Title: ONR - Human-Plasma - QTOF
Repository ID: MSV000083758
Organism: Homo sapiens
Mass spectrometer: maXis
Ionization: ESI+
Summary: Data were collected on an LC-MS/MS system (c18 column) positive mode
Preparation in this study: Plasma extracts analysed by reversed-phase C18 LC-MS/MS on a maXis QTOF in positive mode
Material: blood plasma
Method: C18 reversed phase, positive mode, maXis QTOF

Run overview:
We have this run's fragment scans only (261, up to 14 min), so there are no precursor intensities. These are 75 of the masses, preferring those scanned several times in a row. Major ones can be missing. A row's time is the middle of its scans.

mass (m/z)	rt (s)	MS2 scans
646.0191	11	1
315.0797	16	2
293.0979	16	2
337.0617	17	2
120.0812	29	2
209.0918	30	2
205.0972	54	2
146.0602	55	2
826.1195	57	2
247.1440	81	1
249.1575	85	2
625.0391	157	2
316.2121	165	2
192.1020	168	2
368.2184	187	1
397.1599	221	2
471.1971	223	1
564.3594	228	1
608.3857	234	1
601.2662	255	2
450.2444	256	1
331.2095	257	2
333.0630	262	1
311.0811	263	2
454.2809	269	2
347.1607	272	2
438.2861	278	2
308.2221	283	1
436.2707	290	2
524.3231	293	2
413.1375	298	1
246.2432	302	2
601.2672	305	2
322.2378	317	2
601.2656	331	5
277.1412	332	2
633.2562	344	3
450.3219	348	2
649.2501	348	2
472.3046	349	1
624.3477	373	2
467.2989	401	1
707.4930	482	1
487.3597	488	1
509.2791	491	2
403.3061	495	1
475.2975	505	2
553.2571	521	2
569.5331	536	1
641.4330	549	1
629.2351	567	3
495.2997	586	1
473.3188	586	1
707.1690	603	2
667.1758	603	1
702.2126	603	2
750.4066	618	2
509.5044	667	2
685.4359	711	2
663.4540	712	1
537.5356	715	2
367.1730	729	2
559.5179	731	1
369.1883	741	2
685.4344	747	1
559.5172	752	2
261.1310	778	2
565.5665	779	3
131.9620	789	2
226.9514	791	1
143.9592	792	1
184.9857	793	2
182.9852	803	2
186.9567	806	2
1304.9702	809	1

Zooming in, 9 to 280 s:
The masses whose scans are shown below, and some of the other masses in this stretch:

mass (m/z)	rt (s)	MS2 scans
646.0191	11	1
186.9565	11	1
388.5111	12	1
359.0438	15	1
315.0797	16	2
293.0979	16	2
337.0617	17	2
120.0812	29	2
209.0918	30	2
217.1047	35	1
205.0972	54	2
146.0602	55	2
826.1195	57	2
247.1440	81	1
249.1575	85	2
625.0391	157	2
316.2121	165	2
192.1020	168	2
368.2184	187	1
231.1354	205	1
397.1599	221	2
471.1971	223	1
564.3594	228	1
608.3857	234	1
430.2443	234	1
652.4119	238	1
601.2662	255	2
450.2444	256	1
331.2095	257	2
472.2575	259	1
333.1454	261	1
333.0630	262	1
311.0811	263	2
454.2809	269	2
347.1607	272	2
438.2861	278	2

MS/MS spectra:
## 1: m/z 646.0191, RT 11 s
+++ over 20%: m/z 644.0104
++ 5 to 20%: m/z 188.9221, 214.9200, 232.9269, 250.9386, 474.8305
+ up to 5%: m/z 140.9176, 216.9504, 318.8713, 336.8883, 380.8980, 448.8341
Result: Likely inorganic or metal-containing ion.

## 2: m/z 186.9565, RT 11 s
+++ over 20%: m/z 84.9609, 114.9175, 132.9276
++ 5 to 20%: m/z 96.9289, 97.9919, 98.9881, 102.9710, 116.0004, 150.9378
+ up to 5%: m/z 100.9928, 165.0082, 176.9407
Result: Likely inorganic or metal-containing ion.

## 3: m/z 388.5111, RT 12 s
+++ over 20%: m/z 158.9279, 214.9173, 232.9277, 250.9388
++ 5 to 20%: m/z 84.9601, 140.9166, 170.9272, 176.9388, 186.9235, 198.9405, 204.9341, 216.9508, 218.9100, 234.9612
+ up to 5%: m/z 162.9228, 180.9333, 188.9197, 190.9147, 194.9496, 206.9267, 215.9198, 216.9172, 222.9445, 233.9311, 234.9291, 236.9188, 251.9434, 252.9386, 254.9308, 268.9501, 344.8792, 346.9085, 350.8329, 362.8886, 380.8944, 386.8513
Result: Likely inorganic or metal-containing ion.

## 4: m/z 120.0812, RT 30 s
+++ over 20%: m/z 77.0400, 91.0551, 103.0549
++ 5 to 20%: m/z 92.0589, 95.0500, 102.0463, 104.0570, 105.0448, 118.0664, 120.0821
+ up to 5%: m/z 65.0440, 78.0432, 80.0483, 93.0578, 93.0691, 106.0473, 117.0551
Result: The ion is C8H10N+. A better scan would help confirm this.
Annotated peaks:
- m/z 91.0551 C7H7+ (CH3N lost)
- m/z 103.0549 C8H7+ (NH3 lost)
- m/z 120.0821 precursor

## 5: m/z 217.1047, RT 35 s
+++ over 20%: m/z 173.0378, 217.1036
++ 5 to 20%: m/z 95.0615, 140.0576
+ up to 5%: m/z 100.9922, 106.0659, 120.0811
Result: Low-mass fragments fit 120.0811 C8H10N+. Commonly read as 120.0811 (phenylalanine immonium), though other structures fit.

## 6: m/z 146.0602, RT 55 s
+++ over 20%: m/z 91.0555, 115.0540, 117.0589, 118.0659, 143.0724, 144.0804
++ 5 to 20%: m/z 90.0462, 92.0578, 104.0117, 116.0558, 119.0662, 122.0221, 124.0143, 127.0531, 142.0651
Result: The ion is C9H8NO+. A better scan would help confirm this.

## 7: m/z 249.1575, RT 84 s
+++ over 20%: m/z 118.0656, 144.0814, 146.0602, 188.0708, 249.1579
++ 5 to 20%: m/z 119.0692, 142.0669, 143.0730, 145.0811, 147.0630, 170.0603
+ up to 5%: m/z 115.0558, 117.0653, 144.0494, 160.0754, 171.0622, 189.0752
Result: The ion is C12H22N2NaO2+. This ion alone may not settle the call. Much of the strong signal is not assigned to this ion.

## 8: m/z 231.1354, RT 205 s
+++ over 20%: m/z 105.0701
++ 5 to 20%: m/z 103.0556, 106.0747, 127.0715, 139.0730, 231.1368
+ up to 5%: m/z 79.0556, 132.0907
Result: Tentatively 2-N-[(2-methylphenyl)methyl]-1,3,5-triazine-2,4,6-triamine, Cc1ccccc1CNc1nc(N)nc(N)n1 (C11H14N6, [M+H]+). Likely class: Benzene and substituted derivatives.
Candidates for C11H14N6 [M+H]+, with the chance of each:
- 2-N-[(2-methylphenyl)methyl]-1,3,5-triazine-2,4,6-triamine, Cc1ccccc1CNc1nc(N)nc(N)n1: 0.50
- 2-N-[(4-methylphenyl)methyl]-1,3,5-triazine-2,4,6-triamine, Cc1ccc(CNc2nc(N)nc(N)n2)cc1: 0.04
- not listed: 0.46

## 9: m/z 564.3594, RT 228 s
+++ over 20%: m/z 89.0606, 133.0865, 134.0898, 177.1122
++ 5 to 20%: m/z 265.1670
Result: [M+NH4]+ of C24H50O13, probably dodecaethylene glycol, OCCOCCOCCOCCOCCOCCOCCOCCOCCOCCOCCOCCO. Likely class: Organooxygen compounds.
Candidates for C24H50O13 [M+NH4]+, with the chance of each:
- dodecaethylene glycol, OCCOCCOCCOCCOCCOCCOCCOCCOCCOCCOCCOCCO: 0.77
- COC(COCCOCCOCCOCCOCCOCCOCCOCCOCCOCCO)OC: 0.11
- OCCOCCOCCOCCOCCOCCCCOCCOCCOCCOCCOCCOO: 0.06
- not listed: 0.06
Annotated peaks:
- m/z 89.0606 C4H9O2+ (piece *CCOCCO)
- m/z 133.0865 C6H13O3+ (piece *CCOCCOCCO)
- m/z 177.1122 C8H17O4+ (piece *CCOCCOCCOCCO)

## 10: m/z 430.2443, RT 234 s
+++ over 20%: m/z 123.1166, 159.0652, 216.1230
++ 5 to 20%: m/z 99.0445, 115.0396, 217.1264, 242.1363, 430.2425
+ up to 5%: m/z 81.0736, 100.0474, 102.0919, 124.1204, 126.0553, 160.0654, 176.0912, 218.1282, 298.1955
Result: [M+H]+ of C21H35NO8, probably COC(=O)CCC(=O)OCCN1C(C)(C)CC(OC(=O)CCC(=O)OC)CC1(C)C. Likely class: Carboxylic acids and derivatives.
Candidates for C21H35NO8 [M+H]+, with the chance of each:
- COC(=O)CCC(=O)OCCN1C(C)(C)CC(OC(=O)CCC(=O)OC)CC1(C)C: 0.78
- not listed: 0.22
Annotated peaks:
- m/z 99.0445 C5H7O2+
- m/z 102.0919 C5H12NO+
- m/z 115.0396 C5H7O3+ (piece *C(=O)CCC(=O)OC)
- m/z 123.1166 C9H15+
- m/z 159.0652 C7H11O4+ (piece *CCOC(=O)CCC(=O)OC)
- m/z 216.1230 C10H18NO4+
- m/z 430.2425 precursor

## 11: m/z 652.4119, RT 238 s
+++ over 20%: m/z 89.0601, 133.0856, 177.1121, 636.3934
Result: [M+NH4]+ of C28H58O15, probably HO-PEG14-OH, OCCOCCOCCOCCOCCOCCOCCOCCOCCOCCOCCOCCOCCOCCO.
Candidates for C28H58O15 [M+NH4]+, with the chance of each:
- HO-PEG14-OH, OCCOCCOCCOCCOCCOCCOCCOCCOCCOCCOCCOCCOCCOCCO: 0.77
- CCOC(O)COCCOCCOCCOCCOCCOCCOCCOCCOCCOCCOCCOCCO: 0.05
- not listed: 0.18
Annotated peaks:
- m/z 89.0601 C4H9O2+ (piece *CCOCCO)
- m/z 133.0856 C6H13O3+ (piece *CCOCCOCCO)
- m/z 177.1121 C8H17O4+ (piece *CCOCCOCCOCCO)

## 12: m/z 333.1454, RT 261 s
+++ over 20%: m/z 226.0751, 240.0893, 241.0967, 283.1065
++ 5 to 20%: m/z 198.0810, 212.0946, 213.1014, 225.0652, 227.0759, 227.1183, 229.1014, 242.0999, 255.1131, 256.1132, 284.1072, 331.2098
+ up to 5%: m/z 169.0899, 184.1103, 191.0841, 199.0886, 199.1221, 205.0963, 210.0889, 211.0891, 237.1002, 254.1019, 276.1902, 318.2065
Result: Likely formula C17H20N2O5 ([M+H]+, ion C17H21N2O5+). A better scan would help confirm this.
Annotated peaks:
- m/z 226.0751 C13H10N2O2+•
- m/z 227.1183 C14H15N2O+
- m/z 240.0893 C14H12N2O2+•
- m/z 241.0967 C14H13N2O2+ (C3H8O3 lost)
- m/z 255.1131 C15H15N2O2+ (C2H6O3 lost)

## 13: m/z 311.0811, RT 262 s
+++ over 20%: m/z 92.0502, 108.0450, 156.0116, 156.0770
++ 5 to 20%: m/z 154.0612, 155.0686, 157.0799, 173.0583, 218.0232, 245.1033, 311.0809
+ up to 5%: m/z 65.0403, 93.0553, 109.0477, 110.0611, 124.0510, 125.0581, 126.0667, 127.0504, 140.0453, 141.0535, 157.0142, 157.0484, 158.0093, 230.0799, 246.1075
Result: [M+H]+ of C12H14N4O4S, probably Sulfadimethoxine, COc1cc(NS(=O)(=O)c2ccc(N)cc2)nc(OC)n1. Likely class: Benzene and substituted derivatives.
Candidates for C12H14N4O4S [M+H]+, with the chance of each:
- Sulfadimethoxine, COc1cc(NS(=O)(=O)c2ccc(N)cc2)nc(OC)n1: 0.79
- sulphamoprine, COc1cc(OC)nc(NS(=O)(=O)c2ccc(N)cc2)n1: 0.09
- Sulfadoxine, COc1ncnc(NS(=O)(=O)c2ccc(N)cc2)c1OC: 0.05
- not listed: 0.07
Annotated peaks:
- m/z 92.0502 C6H6N+ (piece *c1ccc(N)cc1)
- m/z 108.0450 C6H6NO+
- m/z 127.0504 C5H7N2O2+
- m/z 154.0612 C6H8N3O2+ (piece *Nc1cc(OC)nc(OC)n1)
- m/z 156.0116 C6H6NO2S+ (piece *S(=O)(=O)c1ccc(N)cc1)
- m/z 156.0770 C6H10N3O2+ (piece *Nc1cc(OC)nc(OC)n1)
- m/z 218.0232 C6H8N3O4S+ (piece *S(=O)(=O)Nc1cc(OC)nc(OC)n1)
- m/z 245.1033 C12H13N4O2+ (H2O2S lost)
- m/z 311.0809 precursor

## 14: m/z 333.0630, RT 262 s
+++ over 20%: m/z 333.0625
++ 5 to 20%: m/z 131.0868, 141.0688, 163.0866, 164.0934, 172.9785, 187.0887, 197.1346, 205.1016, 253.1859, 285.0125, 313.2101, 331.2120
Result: Appears at about the same time as scan 13, and together they fit one molecule, C12H14N4O4S, as [M+H]+ there and [M+Na]+ here. That would make the ion C12H14N4NaO4S+.

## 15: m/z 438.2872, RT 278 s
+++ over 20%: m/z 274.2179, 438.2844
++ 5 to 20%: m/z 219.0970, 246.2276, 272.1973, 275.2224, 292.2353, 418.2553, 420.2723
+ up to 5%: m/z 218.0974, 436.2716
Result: Tentative composition C24H40NO6+.
Annotated peaks:
- m/z 218.0974 C16H12N+
- m/z 274.2179 C18H28NO+
- m/z 438.2844 precursor

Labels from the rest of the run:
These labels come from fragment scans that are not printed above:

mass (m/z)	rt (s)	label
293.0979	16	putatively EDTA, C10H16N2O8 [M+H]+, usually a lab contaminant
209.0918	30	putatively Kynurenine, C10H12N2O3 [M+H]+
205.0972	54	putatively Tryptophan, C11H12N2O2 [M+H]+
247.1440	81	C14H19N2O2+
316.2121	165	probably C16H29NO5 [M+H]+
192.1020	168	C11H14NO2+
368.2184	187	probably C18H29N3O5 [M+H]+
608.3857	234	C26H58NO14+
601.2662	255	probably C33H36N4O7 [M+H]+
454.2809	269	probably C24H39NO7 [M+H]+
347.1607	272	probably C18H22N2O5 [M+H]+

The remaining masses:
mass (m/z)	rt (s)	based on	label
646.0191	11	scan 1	probably an inorganic or metal-containing ion
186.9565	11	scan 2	probably an inorganic or metal-containing ion
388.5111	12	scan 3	probably an inorganic or metal-containing ion
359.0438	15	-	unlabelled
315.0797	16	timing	probably [M+Na]+ of the molecule that gives 293.0979 (putatively EDTA), usually a lab contaminant
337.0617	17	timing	probably [M+2Na-H]+ of the molecule that gives 293.0979 (putatively EDTA), usually a lab contaminant
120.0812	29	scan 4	probably C8H10N+
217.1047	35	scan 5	unlabelled
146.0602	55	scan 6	probably C9H8NO+
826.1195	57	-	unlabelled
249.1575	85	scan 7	probably C12H22N2NaO2+ (the spectrum may be mixed)
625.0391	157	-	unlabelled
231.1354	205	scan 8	tentatively 2-N-[(2-methylphenyl)methyl]-1,3,5-triazine-2,4,6-triamine, C11H14N6 [M+H]+
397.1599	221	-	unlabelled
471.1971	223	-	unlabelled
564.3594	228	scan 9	likely dodecaethylene glycol, C24H50O13 [M+NH4]+, usually a lab contaminant
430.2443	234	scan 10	likely COC(=O)CCC(=O)OCCN1C(C)(C)CC(OC(=O)CCC(=O)OC)CC1(C)C, C21H35NO8 [M+H]+, usually a lab contaminant
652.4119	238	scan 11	likely HO-PEG14-OH, C28H58O15 [M+NH4]+, usually a lab contaminant
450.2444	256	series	probably an ethoxylated polymer, one of a series with steps of C2H4O
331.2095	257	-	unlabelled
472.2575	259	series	probably an ethoxylated polymer, one of a series with steps of C2H4O
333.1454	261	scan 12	probably C17H20N2O5 [M+H]+
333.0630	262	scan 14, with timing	probably [M+Na]+ of the molecule that gives 311.0811 (likely Sulfadimethoxine), often an added standard
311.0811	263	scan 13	likely Sulfadimethoxine, C12H14N4O4S [M+H]+, often an added standard
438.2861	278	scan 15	tentatively C24H40NO6+

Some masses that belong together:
- At 16 s, 3 masses probably come from one molecule, putatively EDTA (C10H16N2O8), usually a lab contaminant: 293.0979 [M+H]+, 315.0797 [M+Na]+ and 337.0617 [M+2Na-H]+.
- At 263 s, 2 masses probably come from one molecule, likely Sulfadimethoxine (C12H14N4O4S), often an added standard: 311.0811 [M+H]+ and 333.0630 [M+Na]+.